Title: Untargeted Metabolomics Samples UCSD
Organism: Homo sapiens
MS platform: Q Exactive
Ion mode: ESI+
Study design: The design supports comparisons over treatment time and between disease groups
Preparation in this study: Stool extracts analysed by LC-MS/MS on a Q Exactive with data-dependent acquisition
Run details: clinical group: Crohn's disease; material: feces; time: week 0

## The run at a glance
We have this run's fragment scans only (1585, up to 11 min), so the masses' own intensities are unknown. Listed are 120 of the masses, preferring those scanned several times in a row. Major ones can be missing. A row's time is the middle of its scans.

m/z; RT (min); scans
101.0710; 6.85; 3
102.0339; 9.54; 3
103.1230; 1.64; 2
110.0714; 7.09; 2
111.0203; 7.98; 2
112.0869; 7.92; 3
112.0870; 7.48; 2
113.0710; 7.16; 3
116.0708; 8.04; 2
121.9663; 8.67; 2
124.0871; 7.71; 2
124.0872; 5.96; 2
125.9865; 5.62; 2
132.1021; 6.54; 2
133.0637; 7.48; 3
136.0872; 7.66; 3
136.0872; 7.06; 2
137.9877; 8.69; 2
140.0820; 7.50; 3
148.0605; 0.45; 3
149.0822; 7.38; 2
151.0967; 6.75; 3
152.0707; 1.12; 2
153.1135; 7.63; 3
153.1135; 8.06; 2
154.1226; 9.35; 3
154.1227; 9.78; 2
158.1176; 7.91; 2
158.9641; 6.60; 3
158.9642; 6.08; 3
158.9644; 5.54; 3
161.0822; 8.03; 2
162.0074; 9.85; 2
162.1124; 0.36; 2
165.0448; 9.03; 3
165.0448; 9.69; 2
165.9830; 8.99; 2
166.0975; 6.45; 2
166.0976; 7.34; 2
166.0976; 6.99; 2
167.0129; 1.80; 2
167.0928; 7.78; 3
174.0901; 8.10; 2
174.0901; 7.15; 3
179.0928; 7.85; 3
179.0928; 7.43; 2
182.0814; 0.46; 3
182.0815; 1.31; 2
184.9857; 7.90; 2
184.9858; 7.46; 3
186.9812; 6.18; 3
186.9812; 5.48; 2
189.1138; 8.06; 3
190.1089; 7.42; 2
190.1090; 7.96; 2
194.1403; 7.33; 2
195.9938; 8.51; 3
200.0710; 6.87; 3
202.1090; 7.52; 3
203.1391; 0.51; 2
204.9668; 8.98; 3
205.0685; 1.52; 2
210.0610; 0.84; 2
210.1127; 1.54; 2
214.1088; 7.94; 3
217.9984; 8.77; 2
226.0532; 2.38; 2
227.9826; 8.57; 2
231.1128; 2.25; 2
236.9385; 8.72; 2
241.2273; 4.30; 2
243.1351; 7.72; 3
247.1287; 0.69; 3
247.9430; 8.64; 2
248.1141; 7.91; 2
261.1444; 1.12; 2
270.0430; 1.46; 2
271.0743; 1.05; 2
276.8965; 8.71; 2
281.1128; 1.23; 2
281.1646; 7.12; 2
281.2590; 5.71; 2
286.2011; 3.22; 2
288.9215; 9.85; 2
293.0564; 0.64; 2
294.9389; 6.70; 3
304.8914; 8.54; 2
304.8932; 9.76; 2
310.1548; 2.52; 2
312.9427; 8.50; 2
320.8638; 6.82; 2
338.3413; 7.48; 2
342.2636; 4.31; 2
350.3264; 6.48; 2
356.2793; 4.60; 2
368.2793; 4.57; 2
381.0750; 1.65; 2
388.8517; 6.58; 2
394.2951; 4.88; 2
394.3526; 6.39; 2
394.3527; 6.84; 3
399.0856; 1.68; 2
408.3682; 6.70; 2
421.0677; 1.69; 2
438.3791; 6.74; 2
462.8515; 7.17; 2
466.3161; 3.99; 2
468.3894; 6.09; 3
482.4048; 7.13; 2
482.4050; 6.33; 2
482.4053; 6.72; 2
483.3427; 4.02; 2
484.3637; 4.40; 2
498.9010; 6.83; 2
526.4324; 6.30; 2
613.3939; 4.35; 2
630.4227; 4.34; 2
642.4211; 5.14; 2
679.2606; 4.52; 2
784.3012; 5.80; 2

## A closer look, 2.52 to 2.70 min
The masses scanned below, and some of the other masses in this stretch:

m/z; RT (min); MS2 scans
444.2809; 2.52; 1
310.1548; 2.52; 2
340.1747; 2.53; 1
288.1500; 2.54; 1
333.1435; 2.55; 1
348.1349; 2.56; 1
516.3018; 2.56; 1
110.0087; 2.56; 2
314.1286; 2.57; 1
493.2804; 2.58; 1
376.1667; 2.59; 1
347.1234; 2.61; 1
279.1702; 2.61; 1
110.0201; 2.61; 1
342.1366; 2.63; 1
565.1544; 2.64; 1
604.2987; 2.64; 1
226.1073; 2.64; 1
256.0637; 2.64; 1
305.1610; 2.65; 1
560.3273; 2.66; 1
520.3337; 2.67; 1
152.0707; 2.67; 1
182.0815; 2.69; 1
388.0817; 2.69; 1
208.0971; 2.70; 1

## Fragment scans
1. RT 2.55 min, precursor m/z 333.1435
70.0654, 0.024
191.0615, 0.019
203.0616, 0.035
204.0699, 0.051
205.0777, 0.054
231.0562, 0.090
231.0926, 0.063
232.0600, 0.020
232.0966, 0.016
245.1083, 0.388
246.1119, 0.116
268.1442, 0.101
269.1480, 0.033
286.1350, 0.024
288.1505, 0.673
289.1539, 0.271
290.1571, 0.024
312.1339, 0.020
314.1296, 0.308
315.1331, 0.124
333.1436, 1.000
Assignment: Likely calcium adduct ion: CaC17H27NOS+. (p = 0.55)

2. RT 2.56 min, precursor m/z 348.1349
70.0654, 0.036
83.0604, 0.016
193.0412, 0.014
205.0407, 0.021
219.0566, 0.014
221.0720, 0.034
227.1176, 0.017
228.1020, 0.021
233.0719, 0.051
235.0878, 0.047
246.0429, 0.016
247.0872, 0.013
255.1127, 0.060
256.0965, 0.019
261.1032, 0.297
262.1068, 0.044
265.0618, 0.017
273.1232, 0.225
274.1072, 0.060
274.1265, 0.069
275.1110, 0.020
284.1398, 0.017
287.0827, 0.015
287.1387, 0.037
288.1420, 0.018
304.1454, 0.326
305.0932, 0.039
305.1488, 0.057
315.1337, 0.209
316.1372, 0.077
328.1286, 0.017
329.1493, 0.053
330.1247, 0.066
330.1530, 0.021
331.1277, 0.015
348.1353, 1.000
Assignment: Ion C17H19FN3O4+, likely [M+H]+ of C17H18FN3O4; structure open. A better scan would help confirm this. (p = 0.90).
Chance of each structure for C17H18FN3O4 [M+H]+:
  Ofloxacin impurity e, CC1COc2c(N3CCNCC3)c(F)cc3c(=O)c(C(=O)O)cn1c23 37%
  O=C(O)c1cn(C2CC2)c2c(O)c(N3CCNCC3)c(F)cc2c1=O 22%
  not listed 41%
Peaks:
  70.0654 C4H8N+
  83.0604 C4H7N2+
  193.0412 C9H6FN2O2+ (C8H13NO2 lost)
  205.0407 C10H6FN2O2+ (C7H13NO2 lost)
  219.0566 C11H8FN2O2+ (C6H11NO2 lost)
  227.1176 C14H15N2O+ (C3H4FNO3 lost)
  228.1020 C14H14NO2+ (C3H5FN2O2 lost)
  235.0878 C12H12FN2O2+ (C5H7NO2 lost)
  255.1127 C15H15N2O2+ (C2H4FNO2 lost)
  256.0965 C15H14NO3+ (C2H5FN2O lost)
  265.0618 C12H10FN2O4+ (C5H9N lost)
  273.1232 C15H17N2O3+ (C2H2FNO lost)
  274.1072 C15H16NO4+ (C2H3FN2 lost)
  287.0827 C15H12FN2O3+ (C2H7NO lost)
  287.1387 C16H19N2O3+ (CFNO lost)
  304.1454 C16H19FN3O2+ (CO2 lost)
  305.0932 C15H14FN2O4+ (C2H5N lost)
  315.1337 C17H19N2O4+ (FN lost)
  328.1286 C17H18N3O4+ (HF lost)
  330.1247 C17H17FN3O3+ (H2O lost)
  348.1353 C17H19FN3O4+ precursor

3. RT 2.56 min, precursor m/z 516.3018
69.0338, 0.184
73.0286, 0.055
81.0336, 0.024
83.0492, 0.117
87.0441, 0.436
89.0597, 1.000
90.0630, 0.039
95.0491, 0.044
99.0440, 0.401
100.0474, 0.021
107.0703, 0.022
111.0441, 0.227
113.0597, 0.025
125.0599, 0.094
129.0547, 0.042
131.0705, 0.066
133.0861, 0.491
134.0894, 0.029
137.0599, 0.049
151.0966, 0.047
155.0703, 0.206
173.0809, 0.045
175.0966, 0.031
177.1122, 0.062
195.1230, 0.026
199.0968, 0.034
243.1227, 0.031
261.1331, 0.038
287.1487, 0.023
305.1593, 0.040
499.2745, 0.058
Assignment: Best ion formula, uncertain: C22H46NO12+. (p = 0.69).
Chance of each structure for C22H42O12 [M+NH4]+:
  OCCOCCOCCOCCOC1COC2C(OCCOCCOCCOCCO)COC12 28%
  O=C(CCCCC(=O)OCCOCCOCCOCCO)OCCOCCOCCOCCO 6%
  OCCOCCOCCOCCOCCOC1COC2C(OCCOCCOCCO)COC12 (in silico) 3%
  not listed 63%
Peaks:
  69.0338 C4H5O+
  73.0286 C3H5O2+
  83.0492 C5H7O+
  87.0441 C4H7O2+
  89.0597 C4H9O2+
  95.0491 C6H7O+
  99.0440 C5H7O2+
  111.0441 C6H7O2+
  125.0599 C7H9O2+
  129.0547 C6H9O3+
  131.0705 C6H11O3+
  133.0861 C6H13O3+
  137.0599 C8H9O2+
  151.0966 C6H15O4+
  155.0703 C8H11O3+
  173.0809 C8H13O4+
  177.1122 C8H17O4+
  499.2745 C22H43O12+ (NH3 lost)

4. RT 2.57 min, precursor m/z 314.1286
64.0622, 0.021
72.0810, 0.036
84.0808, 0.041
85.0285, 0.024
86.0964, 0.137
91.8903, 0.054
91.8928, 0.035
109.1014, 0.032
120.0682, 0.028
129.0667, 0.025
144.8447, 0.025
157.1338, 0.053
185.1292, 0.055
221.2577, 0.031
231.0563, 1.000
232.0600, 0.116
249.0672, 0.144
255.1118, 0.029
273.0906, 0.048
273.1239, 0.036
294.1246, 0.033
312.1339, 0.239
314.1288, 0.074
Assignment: Low-mass fragments fit 157.1338 C8H17N2O+, 86.0964 C5H12N+. No confident formula. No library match.

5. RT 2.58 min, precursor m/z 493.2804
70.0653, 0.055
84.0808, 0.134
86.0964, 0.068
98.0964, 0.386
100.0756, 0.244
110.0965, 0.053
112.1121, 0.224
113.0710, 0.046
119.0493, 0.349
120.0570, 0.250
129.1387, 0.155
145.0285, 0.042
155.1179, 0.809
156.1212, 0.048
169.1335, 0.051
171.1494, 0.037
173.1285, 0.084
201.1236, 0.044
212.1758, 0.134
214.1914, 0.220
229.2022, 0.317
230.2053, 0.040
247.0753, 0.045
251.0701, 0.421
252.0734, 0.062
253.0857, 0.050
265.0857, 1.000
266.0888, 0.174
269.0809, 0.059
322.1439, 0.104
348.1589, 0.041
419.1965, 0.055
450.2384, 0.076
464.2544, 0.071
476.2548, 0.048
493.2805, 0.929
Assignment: [M+H]+ of C28H36N4O4; a weak lead is O=C1C2c3cc(ccc3OC2c2ccc(O)cc2)C2CC(O)=NCCCN1CCCCNCCCN2 or something close to it. (p = 0.52).
Chance of each structure for C28H36N4O4 [M+H]+:
  O=C1C2c3cc(ccc3OC2c2ccc(O)cc2)C2CC(O)=NCCCN1CCCCNCCCN2 35%
  O=C1CC2NCCCNCCCCN(CCCN1)C(=O)C=Cc1ccc(O)c(c1)Oc1ccc2cc1 12%
  O=C1CC2NCCCNCCCCN(CCCN1)C(=O)C1c3c(cccc32)OC1c1ccc(O)cc1 11%
  O=C1CC2NCCCCNCCCN(CCCN1)C(=O)C1c3cc2ccc3OC1c1ccc(O)cc1 6%
  not listed 36%
Peaks:
  70.0653 C4H8N+
  84.0808 C5H10N+
  86.0964 C5H12N+
  98.0964 C6H12N+
  100.0756 C5H10NO+
  110.0965 C7H12N+
  112.1121 C7H14N+
  113.0710 C5H9N2O+
  119.0493 C8H7O+
  120.0570 C8H8O+•
  129.1387 C7H17N2+
  145.0285 C9H5O2+
  155.1179 C8H15N2O+
  169.1335 C9H17N2O+
  173.1285 C8H17N2O2+
  201.1236 C9H17N2O3+
  212.1758 C11H22N3O+
  214.1914 C11H24N3O+
  229.2022 C11H25N4O+
  247.0753 C17H11O2+
  251.0701 C16H11O3+
  253.0857 C16H13O3+
  265.0857 C17H13O3+
  269.0809 C16H13O4+
  322.1439 C20H20NO3+ (C8H17N3O lost)
  348.1589 C22H22NO3+ (C6H15N3O lost)
  419.1965 C25H27N2O4+ (C3H10N2 lost)
  450.2384 C26H32N3O4+ (C2H5N lost)
  464.2544 C27H34N3O4+ (CH3N lost)
  476.2548 C28H34N3O4+ (NH3 lost)
  493.2805 C28H37N4O4+ precursor

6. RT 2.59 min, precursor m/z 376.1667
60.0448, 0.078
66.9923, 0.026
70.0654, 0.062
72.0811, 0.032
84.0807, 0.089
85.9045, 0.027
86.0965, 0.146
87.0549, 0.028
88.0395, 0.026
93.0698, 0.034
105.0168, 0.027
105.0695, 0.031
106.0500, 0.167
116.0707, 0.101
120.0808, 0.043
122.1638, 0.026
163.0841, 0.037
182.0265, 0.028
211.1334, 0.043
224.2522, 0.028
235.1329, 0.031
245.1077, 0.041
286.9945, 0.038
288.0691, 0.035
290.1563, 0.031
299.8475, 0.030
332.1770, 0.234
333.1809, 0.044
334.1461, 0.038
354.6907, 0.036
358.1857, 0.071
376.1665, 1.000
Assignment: Ion C19H23FN3O4+, likely [M+H]+ of C19H22FN3O4; structure open. (p = 0.80).
Peaks:
  60.0448 C2H6NO+
  70.0654 C4H8N+
  72.0811 C4H10N+
  84.0807 C5H10N+
  86.0965 C5H12N+
  87.0549 C3H7N2O+
  88.0395 C3H6NO2+
  93.0698 C7H9+
  105.0695 C8H9+
  106.0500 C3H8NO3+
  116.0707 C5H10NO2+
  120.0808 C8H10N+
  235.1329 C14H19O3+ (C5H4FN3O lost)
  332.1770 C18H23FN3O2+ (CO2 lost)
  334.1461 C18H21FNO4+ (CH2N2 lost)
  376.1665 C19H23FN3O4+ precursor

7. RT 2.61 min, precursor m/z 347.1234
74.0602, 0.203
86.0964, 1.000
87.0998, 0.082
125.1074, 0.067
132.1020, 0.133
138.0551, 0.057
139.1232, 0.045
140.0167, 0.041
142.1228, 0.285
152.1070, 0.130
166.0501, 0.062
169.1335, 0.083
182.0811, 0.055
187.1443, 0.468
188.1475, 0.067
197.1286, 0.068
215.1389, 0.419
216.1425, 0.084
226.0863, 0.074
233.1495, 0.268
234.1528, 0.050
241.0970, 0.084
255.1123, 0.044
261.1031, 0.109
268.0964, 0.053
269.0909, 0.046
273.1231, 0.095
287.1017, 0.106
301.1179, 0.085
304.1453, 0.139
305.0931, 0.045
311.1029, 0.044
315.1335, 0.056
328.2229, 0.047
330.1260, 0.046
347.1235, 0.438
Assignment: Best ion formula, uncertain: C17H19N2O6+. A better scan would help confirm this.

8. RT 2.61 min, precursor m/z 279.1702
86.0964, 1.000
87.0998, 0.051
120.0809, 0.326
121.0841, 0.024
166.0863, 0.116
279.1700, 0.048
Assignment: [M+H]+ of C15H22N2O3; a weak lead is H-Leu-Phe-OH, CC(C)CC(N)C(=O)NC(Cc1ccccc1)C(=O)O or something close to it. (p = 0.53). Likely class: Carboxylic acids and derivatives.
Peaks:
  86.0964 C5H12N+ (C10H11NO3 lost)
  120.0809 C8H10N+ (C7H13NO3 lost)
  166.0863 C9H12NO2+ (C6H11NO lost)
  279.1700 C15H23N2O3+ precursor

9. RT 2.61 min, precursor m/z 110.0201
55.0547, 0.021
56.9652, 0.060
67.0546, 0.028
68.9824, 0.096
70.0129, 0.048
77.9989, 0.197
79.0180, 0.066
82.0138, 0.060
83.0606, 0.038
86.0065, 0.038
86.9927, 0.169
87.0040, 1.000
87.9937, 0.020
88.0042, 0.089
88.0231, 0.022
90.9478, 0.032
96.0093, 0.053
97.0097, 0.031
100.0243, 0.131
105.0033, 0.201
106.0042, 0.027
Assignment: Likely inorganic or metal-containing ion. (p = 0.65)

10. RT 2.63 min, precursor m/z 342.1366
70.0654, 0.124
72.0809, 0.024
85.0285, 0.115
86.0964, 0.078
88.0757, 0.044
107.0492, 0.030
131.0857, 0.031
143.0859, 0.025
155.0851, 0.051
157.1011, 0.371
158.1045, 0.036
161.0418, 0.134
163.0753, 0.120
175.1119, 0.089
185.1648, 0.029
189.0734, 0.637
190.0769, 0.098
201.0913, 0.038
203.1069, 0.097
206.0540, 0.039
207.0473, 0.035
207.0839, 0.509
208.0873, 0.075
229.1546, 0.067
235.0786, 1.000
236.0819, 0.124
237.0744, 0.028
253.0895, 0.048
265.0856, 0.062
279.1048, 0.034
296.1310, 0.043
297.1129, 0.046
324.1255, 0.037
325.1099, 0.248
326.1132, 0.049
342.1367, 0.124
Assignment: Ion C16H24NO5S+, likely [M+H]+ of C16H23NO5S; structure open. (p = 0.83).
Peaks:
  70.0654 C4H8N+
  85.0285 C4H5O2+
  86.0964 C5H12N+
  88.0757 C4H10NO+
  155.0851 C12H11+
  157.1011 C12H13+ (C4H11NO5S lost)
  161.0418 C10H9S+ (C6H15NO5 lost)
  163.0753 C10H11O2+ (C6H13NO3S lost)
  175.1119 C12H15O+ (C4H9NO4S lost)
  189.0734 C12H13S+ (C4H11NO5 lost)
  203.1069 C13H15O2+ (C3H9NO3S lost)
  207.0839 C12H15OS+ (C4H9NO4 lost)
  235.0786 C13H15O2S+ (C3H9NO3 lost)
  253.0895 C13H17O3S+ (C3H7NO2 lost)
  296.1310 C15H22NO3S+ (CH2O2 lost)
  325.1099 C16H21O5S+ (NH3 lost)
  342.1367 C16H24NO5S+ precursor

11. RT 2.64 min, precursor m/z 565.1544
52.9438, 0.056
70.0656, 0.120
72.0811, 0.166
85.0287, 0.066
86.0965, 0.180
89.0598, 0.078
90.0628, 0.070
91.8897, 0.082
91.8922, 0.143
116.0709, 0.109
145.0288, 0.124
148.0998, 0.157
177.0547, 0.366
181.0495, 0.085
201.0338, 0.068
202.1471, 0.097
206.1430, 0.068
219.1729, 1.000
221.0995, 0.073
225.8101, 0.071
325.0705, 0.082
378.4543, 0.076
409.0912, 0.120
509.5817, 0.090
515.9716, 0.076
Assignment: Low-mass fragments fit 116.0709 C5H10NO2+, 89.0598 C4H9O2+, 86.0965 C5H12N+, 85.0287 C4H5O2+, 72.0811 C4H10N+, 70.0656 C4H8N+. Possible markers: 86.0965 (leucine or isoleucine immonium). No confident formula. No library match.

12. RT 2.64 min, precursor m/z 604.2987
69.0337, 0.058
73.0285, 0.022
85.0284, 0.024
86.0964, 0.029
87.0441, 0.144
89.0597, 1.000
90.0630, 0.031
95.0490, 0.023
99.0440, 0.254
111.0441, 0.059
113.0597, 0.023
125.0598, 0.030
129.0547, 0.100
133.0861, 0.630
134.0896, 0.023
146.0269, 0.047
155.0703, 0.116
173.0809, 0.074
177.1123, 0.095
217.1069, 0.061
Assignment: Low-mass fragments fit 173.0809 C8H13O4+, 155.0703 C8H11O3+, 133.0861 C6H13O3+, 129.0547 C6H9O3+, 111.0441 C6H7O2+, 99.0440 C5H7O2+, 89.0597 C4H9O2+, 87.0441 C4H7O2+, 69.0337 C4H5O+. Possible markers: 133.0861 (polyethylene glycol unit), 89.0597 (polyethylene glycol unit). No confident formula. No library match.

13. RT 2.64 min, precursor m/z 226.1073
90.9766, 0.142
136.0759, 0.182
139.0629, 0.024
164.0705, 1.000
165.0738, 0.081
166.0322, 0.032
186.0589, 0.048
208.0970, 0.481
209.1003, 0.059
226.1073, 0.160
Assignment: Ion C11H16NO4+, likely [M+H]+ of C11H15NO4; structure open. (p = 0.93).
Peaks:
  136.0759 C8H10NO+ (C3H6O3 lost)
  164.0705 C9H10NO2+ (C2H6O2 lost)
  208.0970 C11H14NO3+ (H2O lost)
  226.1073 C11H16NO4+ precursor

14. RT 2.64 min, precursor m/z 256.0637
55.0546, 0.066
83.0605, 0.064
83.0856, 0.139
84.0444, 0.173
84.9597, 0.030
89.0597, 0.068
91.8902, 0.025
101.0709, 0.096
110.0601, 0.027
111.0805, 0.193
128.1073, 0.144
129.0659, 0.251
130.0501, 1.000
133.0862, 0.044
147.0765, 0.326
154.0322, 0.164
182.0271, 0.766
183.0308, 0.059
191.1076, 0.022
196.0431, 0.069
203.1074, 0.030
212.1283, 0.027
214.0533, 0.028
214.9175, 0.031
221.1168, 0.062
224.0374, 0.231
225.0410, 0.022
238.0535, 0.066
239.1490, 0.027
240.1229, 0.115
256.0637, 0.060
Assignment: Best ion formula, uncertain: C11H14NO4S+. (p = 0.68).
Peaks:
  55.0546 C4H7+
  83.0856 C6H11+ (C5H3NO4S lost)
  84.0444 C4H6NO+ (C7H8O3S lost)
  89.0597 C4H9O2+ (C7H5NO2S lost)
  111.0805 C7H11O+ (C4H3NO3S lost)
  130.0501 C5H8NO3+ (C6H6OS lost)
  154.0322 C7H8NOS+ (C4H6O3 lost)
  182.0271 C8H8NO2S+ (C3H6O2 lost)
  196.0431 C9H10NO2S+ (C2H4O2 lost)
  224.0374 C10H10NO3S+ (CH4O lost)
  238.0535 C11H12NO3S+ (H2O lost)
  256.0637 C11H14NO4S+ precursor

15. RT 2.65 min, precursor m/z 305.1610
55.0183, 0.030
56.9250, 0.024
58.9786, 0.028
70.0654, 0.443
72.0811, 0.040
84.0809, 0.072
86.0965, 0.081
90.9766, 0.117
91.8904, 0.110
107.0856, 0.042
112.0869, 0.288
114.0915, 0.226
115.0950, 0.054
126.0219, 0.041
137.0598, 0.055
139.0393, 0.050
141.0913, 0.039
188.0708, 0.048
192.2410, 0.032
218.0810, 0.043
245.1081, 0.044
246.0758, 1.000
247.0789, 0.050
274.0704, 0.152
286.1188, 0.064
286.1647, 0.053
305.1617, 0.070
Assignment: Low-mass fragments fit 114.0915 C6H12NO+, 112.0869 C5H10N3+, 86.0965 C5H12N+, 84.0809 C5H10N+, 70.0654 C4H8N+. Possible markers: 70.0654 (proline immonium). No confident formula. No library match.

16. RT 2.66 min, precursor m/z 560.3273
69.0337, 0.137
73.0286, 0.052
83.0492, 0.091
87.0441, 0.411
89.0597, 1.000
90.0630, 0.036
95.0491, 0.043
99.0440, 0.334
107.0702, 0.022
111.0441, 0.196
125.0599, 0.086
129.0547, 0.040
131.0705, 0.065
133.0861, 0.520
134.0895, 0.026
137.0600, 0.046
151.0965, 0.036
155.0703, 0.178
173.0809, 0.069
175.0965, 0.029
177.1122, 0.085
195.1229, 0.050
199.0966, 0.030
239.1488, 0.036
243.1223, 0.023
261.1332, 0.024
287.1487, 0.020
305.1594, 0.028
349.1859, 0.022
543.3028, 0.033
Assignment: Ion C24H50NO13+, likely [M+NH4]+ of C24H46O13; structure open. (p = 0.98).
Peaks:
  69.0337 C4H5O+
  73.0286 C3H5O2+
  83.0492 C5H7O+
  87.0441 C4H7O2+
  89.0597 C4H9O2+
  95.0491 C6H7O+
  99.0440 C5H7O2+
  111.0441 C6H7O2+
  125.0599 C7H9O2+
  129.0547 C6H9O3+
  131.0705 C6H11O3+
  133.0861 C6H13O3+
  137.0600 C8H9O2+
  155.0703 C8H11O3+
  173.0809 C8H13O4+
  177.1122 C8H17O4+
  195.1229 C8H19O5+

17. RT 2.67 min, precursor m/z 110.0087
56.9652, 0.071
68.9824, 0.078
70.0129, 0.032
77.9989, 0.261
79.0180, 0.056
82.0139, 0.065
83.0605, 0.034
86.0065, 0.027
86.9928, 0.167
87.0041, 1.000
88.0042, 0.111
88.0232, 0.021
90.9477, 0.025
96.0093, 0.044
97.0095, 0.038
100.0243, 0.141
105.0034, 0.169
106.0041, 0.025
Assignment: Likely magnesium adduct ion: MgC3H4NO2+. (p = 0.94)

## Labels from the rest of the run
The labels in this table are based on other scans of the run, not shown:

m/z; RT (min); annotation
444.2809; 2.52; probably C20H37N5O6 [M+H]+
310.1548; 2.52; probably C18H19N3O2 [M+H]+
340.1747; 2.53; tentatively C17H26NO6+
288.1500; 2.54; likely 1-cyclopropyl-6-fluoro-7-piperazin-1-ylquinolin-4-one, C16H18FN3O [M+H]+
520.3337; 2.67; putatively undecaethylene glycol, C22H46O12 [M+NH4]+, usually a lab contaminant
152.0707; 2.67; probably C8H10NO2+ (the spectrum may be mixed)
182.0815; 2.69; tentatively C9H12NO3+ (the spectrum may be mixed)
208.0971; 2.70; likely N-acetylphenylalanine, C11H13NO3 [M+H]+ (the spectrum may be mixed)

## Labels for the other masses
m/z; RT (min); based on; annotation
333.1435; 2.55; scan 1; probably a calcium adduct ion
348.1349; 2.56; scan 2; probably C17H18FN3O4 [M+H]+
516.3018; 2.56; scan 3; tentatively C22H46NO12+, in a PEG-type series, so probably a contaminant
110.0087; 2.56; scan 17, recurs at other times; probably a magnesium adduct ion (perhaps background, or a peak's tail)
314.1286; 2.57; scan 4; unknown
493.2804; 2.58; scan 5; tentatively O=C1C2c3cc(ccc3OC2c2ccc(O)cc2)C2CC(O)=NCCCN1CCCCNCCCN2 or an isomer, C28H36N4O4 [M+H]+
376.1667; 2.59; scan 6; probably C19H22FN3O4 [M+H]+
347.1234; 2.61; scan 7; tentatively C17H19N2O6+
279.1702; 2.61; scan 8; tentatively H-Leu-Phe-OH or an isomer, C15H22N2O3 [M+H]+
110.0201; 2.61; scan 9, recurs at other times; probably an inorganic or metal-containing ion (perhaps background, or a peak's tail)
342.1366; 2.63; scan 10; probably C16H23NO5S [M+H]+
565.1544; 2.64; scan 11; unknown
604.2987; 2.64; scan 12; unknown
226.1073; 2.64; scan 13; probably C11H15NO4 [M+H]+
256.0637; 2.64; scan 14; tentatively C11H14NO4S+
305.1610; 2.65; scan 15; unknown
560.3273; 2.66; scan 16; probably C24H46O13 [M+NH4]+, in a PEG-type series, so probably a contaminant
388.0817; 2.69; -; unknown